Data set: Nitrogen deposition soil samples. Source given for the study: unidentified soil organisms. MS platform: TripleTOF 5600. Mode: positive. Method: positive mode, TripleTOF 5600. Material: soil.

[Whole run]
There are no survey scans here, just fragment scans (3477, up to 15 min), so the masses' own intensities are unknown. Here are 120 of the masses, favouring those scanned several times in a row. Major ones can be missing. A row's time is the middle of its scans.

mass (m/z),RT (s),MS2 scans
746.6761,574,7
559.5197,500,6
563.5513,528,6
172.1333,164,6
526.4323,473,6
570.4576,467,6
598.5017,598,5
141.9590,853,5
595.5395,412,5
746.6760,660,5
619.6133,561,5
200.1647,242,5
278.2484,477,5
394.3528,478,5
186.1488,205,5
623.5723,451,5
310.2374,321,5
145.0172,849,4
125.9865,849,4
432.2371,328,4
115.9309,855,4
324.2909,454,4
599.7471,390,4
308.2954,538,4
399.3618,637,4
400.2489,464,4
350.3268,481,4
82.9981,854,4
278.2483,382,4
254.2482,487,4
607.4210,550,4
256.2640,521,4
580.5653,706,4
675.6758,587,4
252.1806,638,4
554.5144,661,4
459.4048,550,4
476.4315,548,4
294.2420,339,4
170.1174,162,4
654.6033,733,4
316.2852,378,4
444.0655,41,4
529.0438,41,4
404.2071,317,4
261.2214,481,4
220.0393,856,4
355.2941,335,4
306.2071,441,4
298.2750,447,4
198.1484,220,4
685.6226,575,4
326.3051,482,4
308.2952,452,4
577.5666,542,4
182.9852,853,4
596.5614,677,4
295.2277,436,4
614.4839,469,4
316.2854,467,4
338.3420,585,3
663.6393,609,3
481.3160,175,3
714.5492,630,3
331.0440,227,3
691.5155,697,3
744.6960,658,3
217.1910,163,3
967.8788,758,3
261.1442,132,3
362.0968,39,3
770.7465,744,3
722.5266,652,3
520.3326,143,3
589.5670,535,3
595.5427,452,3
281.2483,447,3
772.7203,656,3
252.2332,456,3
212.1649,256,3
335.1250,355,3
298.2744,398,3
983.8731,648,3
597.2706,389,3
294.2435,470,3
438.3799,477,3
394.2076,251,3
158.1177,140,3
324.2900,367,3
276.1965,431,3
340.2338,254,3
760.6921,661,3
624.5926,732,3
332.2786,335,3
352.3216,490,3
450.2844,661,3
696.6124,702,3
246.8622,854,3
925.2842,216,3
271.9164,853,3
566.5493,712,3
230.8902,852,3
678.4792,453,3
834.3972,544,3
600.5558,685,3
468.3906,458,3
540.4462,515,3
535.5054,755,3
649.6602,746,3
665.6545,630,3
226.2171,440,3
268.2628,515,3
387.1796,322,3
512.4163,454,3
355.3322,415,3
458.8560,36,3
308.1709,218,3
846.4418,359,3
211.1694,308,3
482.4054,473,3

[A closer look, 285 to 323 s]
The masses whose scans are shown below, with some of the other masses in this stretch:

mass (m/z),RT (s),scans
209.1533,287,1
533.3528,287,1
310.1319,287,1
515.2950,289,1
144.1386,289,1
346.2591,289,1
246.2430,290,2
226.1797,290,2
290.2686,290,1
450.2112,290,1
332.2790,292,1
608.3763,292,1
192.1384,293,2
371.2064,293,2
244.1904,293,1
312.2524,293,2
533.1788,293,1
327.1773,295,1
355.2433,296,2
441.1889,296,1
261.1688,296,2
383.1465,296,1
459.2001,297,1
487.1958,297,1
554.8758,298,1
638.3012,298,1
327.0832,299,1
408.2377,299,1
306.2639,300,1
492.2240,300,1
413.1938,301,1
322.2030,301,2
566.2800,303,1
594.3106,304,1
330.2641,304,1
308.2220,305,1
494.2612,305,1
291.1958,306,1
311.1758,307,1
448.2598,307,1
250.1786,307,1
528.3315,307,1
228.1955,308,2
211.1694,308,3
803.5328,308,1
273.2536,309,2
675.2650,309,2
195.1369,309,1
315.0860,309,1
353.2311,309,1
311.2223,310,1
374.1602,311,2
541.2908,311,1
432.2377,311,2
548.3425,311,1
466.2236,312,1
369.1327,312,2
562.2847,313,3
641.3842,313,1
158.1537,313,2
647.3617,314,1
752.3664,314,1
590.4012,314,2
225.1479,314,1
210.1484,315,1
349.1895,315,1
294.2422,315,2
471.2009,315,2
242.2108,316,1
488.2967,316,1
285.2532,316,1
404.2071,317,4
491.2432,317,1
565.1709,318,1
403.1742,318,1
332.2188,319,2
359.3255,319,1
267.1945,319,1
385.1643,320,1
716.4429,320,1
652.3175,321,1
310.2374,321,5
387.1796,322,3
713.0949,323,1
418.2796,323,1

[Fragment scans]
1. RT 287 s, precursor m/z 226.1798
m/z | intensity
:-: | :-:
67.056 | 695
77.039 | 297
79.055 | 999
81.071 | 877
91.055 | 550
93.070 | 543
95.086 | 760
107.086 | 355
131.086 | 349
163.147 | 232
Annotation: Composition C13H24NO2+; not identified further.
Assigned peaks: 163.147: C12H19+ | 131.086: C10H11+ | 107.086: C8H11+ | 95.086: C7H11+ | 93.070: C7H9+ | 91.055: C7H7+ | 81.071: C6H9+ | 79.055: C6H7+ | 77.039: C6H5+ | 67.056: C5H7+

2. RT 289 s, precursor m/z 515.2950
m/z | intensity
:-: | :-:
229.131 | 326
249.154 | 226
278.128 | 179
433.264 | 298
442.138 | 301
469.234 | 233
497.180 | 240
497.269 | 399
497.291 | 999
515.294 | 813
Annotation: No confident formula. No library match.

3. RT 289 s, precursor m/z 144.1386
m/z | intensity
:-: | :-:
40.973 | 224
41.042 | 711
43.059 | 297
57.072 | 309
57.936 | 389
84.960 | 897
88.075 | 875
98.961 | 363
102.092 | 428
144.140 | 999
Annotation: Composition C8H18NO+; not identified further. Some main peaks are unassigned, so the spectrum may be mixed.

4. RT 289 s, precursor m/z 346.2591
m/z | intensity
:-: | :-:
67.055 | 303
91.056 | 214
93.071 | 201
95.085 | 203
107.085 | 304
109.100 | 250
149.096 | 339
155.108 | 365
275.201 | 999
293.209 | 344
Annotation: C18H36NO5+; most likely C18H32O5 as [M+NH4]+. No structure assigned.
Assigned peaks: 293.209: C18H29O3+ | 275.201: C18H27O2+ | 155.108: C9H15O2+ | 149.096: C10H13O+ | 109.100: C8H13+ | 107.085: C8H11+ | 95.085: C7H11+ | 93.071: C7H9+ | 91.056: C7H7+ | 67.055: C5H7+

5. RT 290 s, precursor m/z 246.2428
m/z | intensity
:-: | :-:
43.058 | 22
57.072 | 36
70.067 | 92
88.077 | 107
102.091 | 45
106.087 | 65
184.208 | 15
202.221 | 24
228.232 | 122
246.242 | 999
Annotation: Composition C14H32NO2+; not identified further.
Assigned peaks: 246.242: precursor | 228.232: C14H30NO+

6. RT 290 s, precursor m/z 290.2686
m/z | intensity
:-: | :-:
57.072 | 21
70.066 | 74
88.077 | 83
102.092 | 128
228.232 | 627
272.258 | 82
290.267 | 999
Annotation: C16H36NO3+; most likely C16H35NO3 as [M+H]+. No structure assigned.
Assigned peaks: 290.267: precursor | 272.258: C16H34NO2+ | 228.232: C14H30NO+ | 102.092: C5H12NO+ | 88.077: C4H10NO+ | 70.066: C4H8N+
Structure candidates for C16H35NO3 [M+H]+, most likely first: N,N-bis(2-hydroxyethyl)dodecan-1-amine oxide, CCCCCCCCCCCC[N+]([O-])(CCO)CCO 0.23 | 2-[decyl-[2-(2-hydroxyethoxy)ethyl]amino]ethanol, CCCCCCCCCCN(CCO)CCOCCO 0.21 | 1-[bis(2-hydroxyethyl)amino]dodecan-2-ol, CCCCCCCCCCC(O)CN(CCO)CCO 0.05 | none of these 0.51

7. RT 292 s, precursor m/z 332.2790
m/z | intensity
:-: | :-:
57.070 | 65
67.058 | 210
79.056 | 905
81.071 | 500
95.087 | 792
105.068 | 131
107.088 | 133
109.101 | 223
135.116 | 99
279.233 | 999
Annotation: Composition C18H38NO4+; not identified further.
Assigned peaks: 279.233: C18H31O2+ | 135.116: C10H15+ | 109.101: C8H13+ | 95.087: C7H11+ | 81.071: C6H9+ | 79.056: C6H7+ | 57.070: C4H9+

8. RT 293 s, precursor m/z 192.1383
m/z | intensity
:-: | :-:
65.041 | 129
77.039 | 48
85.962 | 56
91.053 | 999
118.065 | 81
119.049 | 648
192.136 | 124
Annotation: Composition C12H18NO+; not identified further.
Assigned peaks: 192.136: precursor | 119.049: C8H7O+ | 118.065: C8H8N+ | 91.053: C7H7+ | 77.039: C6H5+

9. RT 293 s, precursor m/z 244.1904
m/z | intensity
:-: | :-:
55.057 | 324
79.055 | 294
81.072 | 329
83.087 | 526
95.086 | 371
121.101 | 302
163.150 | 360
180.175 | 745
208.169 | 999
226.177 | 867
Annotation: C13H26NO3+; most likely C13H25NO3 as [M+H]+. No structure assigned.
Assigned peaks: 208.169: C13H22NO+ | 180.175: C12H22N+ | 163.150: C12H19+ | 121.101: C9H13+ | 95.086: C7H11+ | 83.087: C6H11+ | 81.072: C6H9+ | 79.055: C6H7+
Structure candidates for C13H25NO3 [M+H]+, most likely first: 13-amino-13-oxotridecanoic acid, NC(=O)CCCCCCCCCCCC(=O)O (in silico) 0.21 | none of these 0.79

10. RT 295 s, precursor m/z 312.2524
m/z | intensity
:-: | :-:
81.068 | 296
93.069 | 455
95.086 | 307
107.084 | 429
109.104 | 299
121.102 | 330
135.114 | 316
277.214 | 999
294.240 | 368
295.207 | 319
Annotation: Best ion formula, uncertain: C18H34NO3+.
Assigned peaks: 277.214: C18H29O2+ | 121.102: C9H13+ | 107.084: C8H11+ | 95.086: C7H11+ | 93.069: C7H9+ | 81.068: C6H9+

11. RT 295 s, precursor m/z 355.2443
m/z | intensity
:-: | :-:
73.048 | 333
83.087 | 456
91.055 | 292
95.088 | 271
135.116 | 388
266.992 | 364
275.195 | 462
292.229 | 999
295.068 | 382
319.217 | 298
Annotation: Small ions: 91.055 C7H7+, 83.087 C6H11+. No confident formula. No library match.

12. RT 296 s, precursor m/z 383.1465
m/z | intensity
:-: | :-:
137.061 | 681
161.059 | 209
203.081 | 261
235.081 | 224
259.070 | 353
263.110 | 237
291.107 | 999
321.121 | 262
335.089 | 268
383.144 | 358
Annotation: Composition C22H23O6+; not identified further. This scan alone may not settle the call. Some main peaks are unassigned, so the spectrum may be mixed.

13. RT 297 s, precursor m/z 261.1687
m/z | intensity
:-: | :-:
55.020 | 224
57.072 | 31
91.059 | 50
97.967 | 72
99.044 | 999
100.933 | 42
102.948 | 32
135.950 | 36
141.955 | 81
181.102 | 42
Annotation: [M+H]+ of C13H24O5; best candidate, uncertain: 2-[2-(2-butoxyethoxy)ethoxy]ethyl prop-2-enoate, C=CC(=O)OCCOCCOCCOCCCC. This scan alone may not settle the call.
Assigned peaks: 99.044: C5H7O2+
Structure candidates for C13H24O5 [M+H]+, most likely first: 2-[2-(2-butoxyethoxy)ethoxy]ethyl prop-2-enoate, C=CC(=O)OCCOCCOCCOCCCC 0.56 | none of these 0.44

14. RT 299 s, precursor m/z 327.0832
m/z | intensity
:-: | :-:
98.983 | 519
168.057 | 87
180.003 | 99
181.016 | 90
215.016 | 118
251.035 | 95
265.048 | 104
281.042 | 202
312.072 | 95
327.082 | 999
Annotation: Losses from the precursor: C2H6O to 281.042. No confident formula. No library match.

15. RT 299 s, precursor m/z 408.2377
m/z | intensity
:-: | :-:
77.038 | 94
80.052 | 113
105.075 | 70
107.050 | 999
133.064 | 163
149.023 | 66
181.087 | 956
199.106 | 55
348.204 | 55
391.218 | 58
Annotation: Best ion formula, uncertain: C22H34NO6+.
Assigned peaks: 181.087: C10H13O3+ | 149.023: C8H5O3+ | 133.064: C9H9O+ | 107.050: C7H7O+ | 77.038: C6H5+

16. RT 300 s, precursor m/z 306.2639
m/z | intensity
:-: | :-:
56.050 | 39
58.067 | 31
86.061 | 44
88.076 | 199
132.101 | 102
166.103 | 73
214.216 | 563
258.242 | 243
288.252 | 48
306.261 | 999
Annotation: Best ion formula, uncertain: C16H36NO4+.
Assigned peaks: 306.261: precursor | 288.252: C16H34NO3+ | 258.242: C15H32NO2+ | 214.216: C13H28NO+ | 132.101: C6H14NO2+ | 88.076: C4H10NO+ | 86.061: C4H8NO+ | 56.050: C3H6N+
Structure candidates for C16H35NO4 [M+H]+, most likely first: 3-[decyl(2,3-dihydroxypropyl)amino]propane-1,2-diol, CCCCCCCCCCN(CC(O)CO)CC(O)CO 0.09 | CCCCCCCCCC[N+]([O-])(CCO)CCOCCO (in silico) 0.06 | none of these 0.85

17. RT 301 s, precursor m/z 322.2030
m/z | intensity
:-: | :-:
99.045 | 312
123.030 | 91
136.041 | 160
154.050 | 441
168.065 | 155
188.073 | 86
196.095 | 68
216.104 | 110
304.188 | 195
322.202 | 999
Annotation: C18H28NO4+; most likely C18H27NO4 as [M+H]+. No structure assigned.
Assigned peaks: 322.202: precursor | 304.188: C18H26NO3+ | 196.095: C10H14NO3+ | 168.065: C8H10NO3+ | 154.050: C7H8NO3+ | 136.041: C7H6NO2+ | 99.045: C5H7O2+

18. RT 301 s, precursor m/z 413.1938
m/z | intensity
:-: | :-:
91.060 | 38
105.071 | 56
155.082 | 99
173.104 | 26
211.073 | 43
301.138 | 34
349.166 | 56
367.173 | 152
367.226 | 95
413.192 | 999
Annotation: Best ion formula, uncertain: C22H30NaO6+.

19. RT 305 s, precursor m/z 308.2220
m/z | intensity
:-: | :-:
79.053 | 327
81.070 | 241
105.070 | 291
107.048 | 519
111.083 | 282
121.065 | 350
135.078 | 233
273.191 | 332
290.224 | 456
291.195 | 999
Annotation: Best ion formula, uncertain: C18H30NO3+.
Assigned peaks: 291.195: C18H27O3+ | 121.065: C8H9O+ | 107.048: C7H7O+ | 105.070: C8H9+ | 81.070: C6H9+

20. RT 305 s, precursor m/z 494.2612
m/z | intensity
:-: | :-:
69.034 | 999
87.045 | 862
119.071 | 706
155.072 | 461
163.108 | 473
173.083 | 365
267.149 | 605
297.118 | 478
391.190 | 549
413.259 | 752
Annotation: Best ion formula, uncertain: C22H40NO11+. This scan alone may not settle the call.
Assigned peaks: 297.118: C11H21O9+ | 173.083: C8H13O4+ | 119.071: C5H11O3+ | 87.045: C4H7O2+ | 69.034: C4H5O+

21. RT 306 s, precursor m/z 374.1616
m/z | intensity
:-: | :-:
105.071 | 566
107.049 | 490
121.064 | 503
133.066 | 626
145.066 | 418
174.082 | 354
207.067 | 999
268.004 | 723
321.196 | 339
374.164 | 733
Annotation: C20H24NO6+; most likely C20H23NO6 as [M+H]+. No structure assigned. This scan alone may not settle the call.
Assigned peaks: 374.164: precursor | 207.067: C11H11O4+ | 145.066: C10H9O+ | 133.066: C9H9O+ | 121.064: C8H9O+ | 107.049: C7H7O+ | 105.071: C8H9+

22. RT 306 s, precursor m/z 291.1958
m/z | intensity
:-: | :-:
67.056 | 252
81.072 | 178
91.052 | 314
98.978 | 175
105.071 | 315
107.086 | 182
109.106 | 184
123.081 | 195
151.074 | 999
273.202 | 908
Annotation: C18H27O3+; most likely C18H26O3 as [M+H]+. No structure assigned. Some main peaks are unassigned, so the spectrum may be mixed.

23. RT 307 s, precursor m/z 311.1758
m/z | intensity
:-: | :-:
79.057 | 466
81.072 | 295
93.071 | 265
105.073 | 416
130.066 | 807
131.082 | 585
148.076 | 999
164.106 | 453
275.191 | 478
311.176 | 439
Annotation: C19H23N2O2+; most likely C19H22N2O2 as [M+H]+. No structure assigned.
Assigned peaks: 311.176: precursor | 164.106: C10H14NO+ | 148.076: C9H10NO+ | 131.082: C5H11N2O2+ | 130.066: C9H8N+ | 93.071: C7H9+

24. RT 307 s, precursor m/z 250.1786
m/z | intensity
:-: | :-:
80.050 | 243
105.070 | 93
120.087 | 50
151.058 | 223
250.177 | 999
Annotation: C13H25NNaO2+; most likely C13H25NO2 as [M+Na]+. No structure assigned. This ion alone may not settle the call.
Assigned peaks: 250.177: precursor | 105.070: C8H9+ | 80.050: C5H6N+

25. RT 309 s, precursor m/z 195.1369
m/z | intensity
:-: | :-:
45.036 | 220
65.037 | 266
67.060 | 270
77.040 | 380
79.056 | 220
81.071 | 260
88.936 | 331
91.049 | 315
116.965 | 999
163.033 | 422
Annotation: No confident formula. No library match.

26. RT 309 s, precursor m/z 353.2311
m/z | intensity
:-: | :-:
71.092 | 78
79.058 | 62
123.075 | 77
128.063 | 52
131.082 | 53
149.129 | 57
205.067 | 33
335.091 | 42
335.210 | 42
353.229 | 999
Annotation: Best ion formula, uncertain: C20H33O5+. This scan alone may not settle the call.

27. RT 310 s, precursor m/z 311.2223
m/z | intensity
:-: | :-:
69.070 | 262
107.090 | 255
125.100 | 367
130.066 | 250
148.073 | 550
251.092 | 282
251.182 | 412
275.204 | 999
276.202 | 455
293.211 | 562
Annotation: Composition C18H31O4+; not identified further. Some main peaks are unassigned, so the spectrum may be mixed.

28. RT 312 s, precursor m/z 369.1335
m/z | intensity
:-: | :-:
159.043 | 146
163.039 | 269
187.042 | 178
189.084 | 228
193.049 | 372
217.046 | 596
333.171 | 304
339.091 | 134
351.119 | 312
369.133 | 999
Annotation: Composition C21H21O6+; not identified further. This scan alone may not settle the call.

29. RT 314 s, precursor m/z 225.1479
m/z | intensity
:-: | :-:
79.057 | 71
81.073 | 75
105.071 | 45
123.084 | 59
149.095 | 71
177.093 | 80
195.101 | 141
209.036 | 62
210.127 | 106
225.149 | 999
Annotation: C13H21O3+; most likely C13H20O3 as [M+H]+. No structure assigned. This scan alone may not settle the call.
Assigned peaks: 225.149: precursor | 195.101: C11H15O3+ | 177.093: C11H13O2+ | 149.095: C10H13O+ | 105.071: C8H9+

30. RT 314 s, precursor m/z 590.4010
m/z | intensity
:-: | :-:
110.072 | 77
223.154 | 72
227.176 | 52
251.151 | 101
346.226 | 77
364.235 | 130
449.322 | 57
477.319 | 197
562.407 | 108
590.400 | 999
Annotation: C30H52N7O5+; most likely C30H51N7O5 as [M+H]+. No structure assigned.
Assigned peaks: 590.400: precursor | 562.407: C29H52N7O4+ | 449.322: C23H41N6O3+ | 364.235: C18H30N5O3+ | 346.226: C18H28N5O2+ | 251.151: C12H19N4O2+ | 227.176: C12H23N2O2+ | 110.072: C5H8N3+

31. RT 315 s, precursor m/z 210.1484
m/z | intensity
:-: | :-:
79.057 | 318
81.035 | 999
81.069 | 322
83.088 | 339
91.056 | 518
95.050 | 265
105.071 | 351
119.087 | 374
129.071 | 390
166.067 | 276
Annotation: Composition C12H20NO2+; not identified further.
Assigned peaks: 129.071: C10H9+ | 119.087: C9H11+ | 105.071: C8H9+ | 95.050: C6H7O+ | 91.056: C7H7+ | 81.069: C6H9+ | 81.035: C5H5O+

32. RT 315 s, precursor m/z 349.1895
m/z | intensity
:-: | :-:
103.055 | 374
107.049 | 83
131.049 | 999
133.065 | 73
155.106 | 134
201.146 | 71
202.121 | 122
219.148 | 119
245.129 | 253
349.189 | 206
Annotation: [M+H]+ of C22H24N2O2; best candidate, uncertain: O=C(C=Cc1ccccc1)NCCCCNC(=O)C=Cc1ccccc1.
Assigned peaks: 349.189: precursor | 245.129: C14H17N2O2+ | 219.148: C13H19N2O+ | 155.106: C9H15O2+ | 133.065: C9H9O+ | 131.049: C9H7O+ | 107.049: C7H7O+ | 103.055: C8H7+
Structure candidates for C22H24N2O2 [M+H]+, most likely first: O=C(C=Cc1ccccc1)NCCCCNC(=O)C=Cc1ccccc1 0.59 | 2-ethenyl-N-[4-[(2-ethenylbenzoyl)amino]butyl]benzamide, C=Cc1ccccc1C(=O)NCCCCNC(=O)c1ccccc1C=C 0.03 | none of these 0.38

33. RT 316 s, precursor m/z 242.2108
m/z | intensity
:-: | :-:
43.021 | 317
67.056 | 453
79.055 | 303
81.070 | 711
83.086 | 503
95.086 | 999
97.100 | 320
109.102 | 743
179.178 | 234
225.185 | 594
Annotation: Composition C14H28NO2+; not identified further.
Assigned peaks: 225.185: C14H25O2+ | 109.102: C8H13+ | 97.100: C7H13+ | 95.086: C7H11+ | 83.086: C6H11+ | 81.070: C6H9+ | 79.055: C6H7+ | 67.056: C5H7+

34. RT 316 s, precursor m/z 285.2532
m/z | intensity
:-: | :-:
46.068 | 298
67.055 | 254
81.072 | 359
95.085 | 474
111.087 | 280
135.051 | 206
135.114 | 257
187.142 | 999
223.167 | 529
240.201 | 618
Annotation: Best ion formula, uncertain: C16H33N2O2+. Some main peaks are unassigned, so the spectrum may be mixed.

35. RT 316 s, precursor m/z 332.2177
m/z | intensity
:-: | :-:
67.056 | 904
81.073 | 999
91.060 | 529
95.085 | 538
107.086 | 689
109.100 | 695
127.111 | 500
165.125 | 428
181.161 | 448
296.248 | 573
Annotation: Composition C18H31NNaO3+; not identified further. This ion alone may not settle the call.

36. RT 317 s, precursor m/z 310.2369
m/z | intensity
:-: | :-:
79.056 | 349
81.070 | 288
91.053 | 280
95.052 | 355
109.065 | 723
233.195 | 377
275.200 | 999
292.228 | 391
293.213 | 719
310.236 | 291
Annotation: Composition C18H32NO3+; not identified further.
Assigned peaks: 310.236: precursor | 293.213: C18H29O3+ | 292.228: C18H30NO2+ | 275.200: C18H27O2+ | 109.065: C7H9O+ | 81.070: C6H9+ | 79.056: C6H7+
Structure candidates for C18H28O3 [M+NH4]+, most likely first: 17beta-Hydroxy-2-oxa-5alpha-androstan-3-one, CC12CCC3C(CCC4CC(=O)OCC43C)C1CCC2O 0.15 | none of these 0.85

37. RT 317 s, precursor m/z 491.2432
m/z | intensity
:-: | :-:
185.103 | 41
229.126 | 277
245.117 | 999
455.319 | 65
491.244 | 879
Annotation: C30H35O6+; most likely C30H34O6 as [M+H]+. No structure assigned. This scan alone may not settle the call.
Assigned peaks: 491.244: precursor | 245.117: C15H17O3+

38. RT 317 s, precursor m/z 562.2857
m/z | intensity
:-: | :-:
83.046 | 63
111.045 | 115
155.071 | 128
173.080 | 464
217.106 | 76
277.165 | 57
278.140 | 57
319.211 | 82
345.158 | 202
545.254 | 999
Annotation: Best ion formula, uncertain: C26H44NO12+.

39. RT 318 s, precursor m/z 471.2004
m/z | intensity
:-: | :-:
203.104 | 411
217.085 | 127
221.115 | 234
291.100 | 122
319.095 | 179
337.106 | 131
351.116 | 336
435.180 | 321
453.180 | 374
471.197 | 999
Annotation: Best ion formula, uncertain: C26H31O8+. This scan alone may not settle the call.

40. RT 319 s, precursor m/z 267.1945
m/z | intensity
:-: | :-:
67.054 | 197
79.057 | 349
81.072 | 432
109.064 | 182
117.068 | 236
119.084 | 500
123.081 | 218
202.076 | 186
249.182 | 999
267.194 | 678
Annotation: Best ion formula, uncertain: C16H27O3+.

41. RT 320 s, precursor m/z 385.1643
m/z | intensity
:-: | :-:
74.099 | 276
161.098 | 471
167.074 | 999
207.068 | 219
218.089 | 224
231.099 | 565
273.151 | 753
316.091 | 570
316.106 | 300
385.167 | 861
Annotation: Best ion formula, uncertain: C22H25O6+. This ion alone may not settle the call.

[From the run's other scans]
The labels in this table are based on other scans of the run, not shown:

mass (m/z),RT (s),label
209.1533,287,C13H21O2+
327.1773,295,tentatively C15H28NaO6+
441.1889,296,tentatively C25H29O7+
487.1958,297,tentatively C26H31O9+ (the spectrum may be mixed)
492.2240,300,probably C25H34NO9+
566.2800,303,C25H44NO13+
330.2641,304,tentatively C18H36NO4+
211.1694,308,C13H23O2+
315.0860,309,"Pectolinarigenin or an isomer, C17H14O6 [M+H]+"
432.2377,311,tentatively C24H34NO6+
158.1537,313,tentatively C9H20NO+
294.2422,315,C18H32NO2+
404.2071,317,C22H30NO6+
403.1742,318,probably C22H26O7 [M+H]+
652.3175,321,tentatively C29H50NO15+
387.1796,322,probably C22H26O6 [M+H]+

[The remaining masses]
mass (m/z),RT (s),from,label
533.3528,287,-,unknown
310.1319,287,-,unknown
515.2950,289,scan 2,unknown
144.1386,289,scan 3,probably C8H18NO+ (the spectrum may be mixed)
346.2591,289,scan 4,probably C18H32O5 [M+NH4]+
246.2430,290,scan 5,C14H32NO2+
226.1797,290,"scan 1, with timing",probably [M+H-H2O]+ of the molecule that gives 244.1904 (C13H25NO3)
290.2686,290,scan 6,probably C16H35NO3 [M+H]+
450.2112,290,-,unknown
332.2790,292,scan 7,C18H38NO4+
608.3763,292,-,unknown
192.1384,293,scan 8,C12H18NO+
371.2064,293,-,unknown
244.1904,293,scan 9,probably C13H25NO3 [M+H]+
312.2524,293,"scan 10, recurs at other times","tentatively C18H34NO3+ (perhaps background, or a peak's tail)"
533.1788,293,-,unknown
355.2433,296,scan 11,unknown
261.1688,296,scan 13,"tentatively 2-[2-(2-butoxyethoxy)ethoxy]ethyl prop-2-enoate, C13H24O5 [M+H]+, usually a lab contaminant"
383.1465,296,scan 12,probably C22H23O6+ (the spectrum may be mixed)
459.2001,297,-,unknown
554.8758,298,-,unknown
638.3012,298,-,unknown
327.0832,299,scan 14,unknown
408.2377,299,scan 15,tentatively C22H34NO6+
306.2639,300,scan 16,tentatively C16H36NO4+
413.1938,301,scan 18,tentatively C22H30NaO6+
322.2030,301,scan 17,probably C18H27NO4 [M+H]+
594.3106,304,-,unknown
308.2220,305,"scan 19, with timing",probably [M+NH4]+ of the molecule that gives 291.1958 (C18H26O3)
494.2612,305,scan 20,tentatively C22H40NO11+
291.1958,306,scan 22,probably C18H26O3 [M+H]+ (the spectrum may be mixed)
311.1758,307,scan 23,probably C19H22N2O2 [M+H]+
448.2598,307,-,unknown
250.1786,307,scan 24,probably C13H25NO2 [M+Na]+
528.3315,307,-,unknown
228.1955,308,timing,probably [M+H]+ of the molecule that gives 250.1786 (C13H25NO2)
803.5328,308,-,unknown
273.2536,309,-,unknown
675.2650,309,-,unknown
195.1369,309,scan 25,unknown
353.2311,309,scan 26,tentatively C20H33O5+
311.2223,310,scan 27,probably C18H31O4+ (the spectrum may be mixed)
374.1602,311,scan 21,probably C20H23NO6 [M+H]+
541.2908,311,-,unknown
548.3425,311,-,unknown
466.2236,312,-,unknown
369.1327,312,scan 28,probably C21H21O6+
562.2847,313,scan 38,tentatively C26H44NO12+
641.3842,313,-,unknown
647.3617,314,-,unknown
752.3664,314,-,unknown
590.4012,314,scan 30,probably C30H51N7O5 [M+H]+
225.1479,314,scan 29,probably C13H20O3 [M+H]+
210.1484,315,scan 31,C12H20NO2+
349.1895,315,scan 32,"tentatively O=C(C=Cc1ccccc1)NCCCCNC(=O)C=Cc1ccccc1, C22H24N2O2 [M+H]+"
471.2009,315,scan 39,tentatively C26H31O8+
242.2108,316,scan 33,C14H28NO2+
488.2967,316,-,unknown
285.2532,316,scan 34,tentatively C16H33N2O2+ (the spectrum may be mixed)
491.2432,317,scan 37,probably C30H34O6 [M+H]+
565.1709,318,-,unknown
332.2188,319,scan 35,probably C18H31NNaO3+
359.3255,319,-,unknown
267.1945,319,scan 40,tentatively C16H27O3+
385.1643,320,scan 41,tentatively C22H25O6+
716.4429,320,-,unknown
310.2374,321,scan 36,C18H32NO3+
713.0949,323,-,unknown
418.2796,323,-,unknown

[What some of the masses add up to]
- At 293 s, 2 masses probably come from one molecule, C13H25NO3: 244.1904 [M+H]+ and 226.1797 [M+H-H2O]+.
- At 306 s, 2 masses probably come from one molecule, C18H26O3: 291.1958 [M+H]+ and 308.2220 [M+NH4]+.
- At 307 s, 2 masses probably come from one molecule, C13H25NO2: 250.1786 [M+Na]+ and 228.1955 [M+H]+.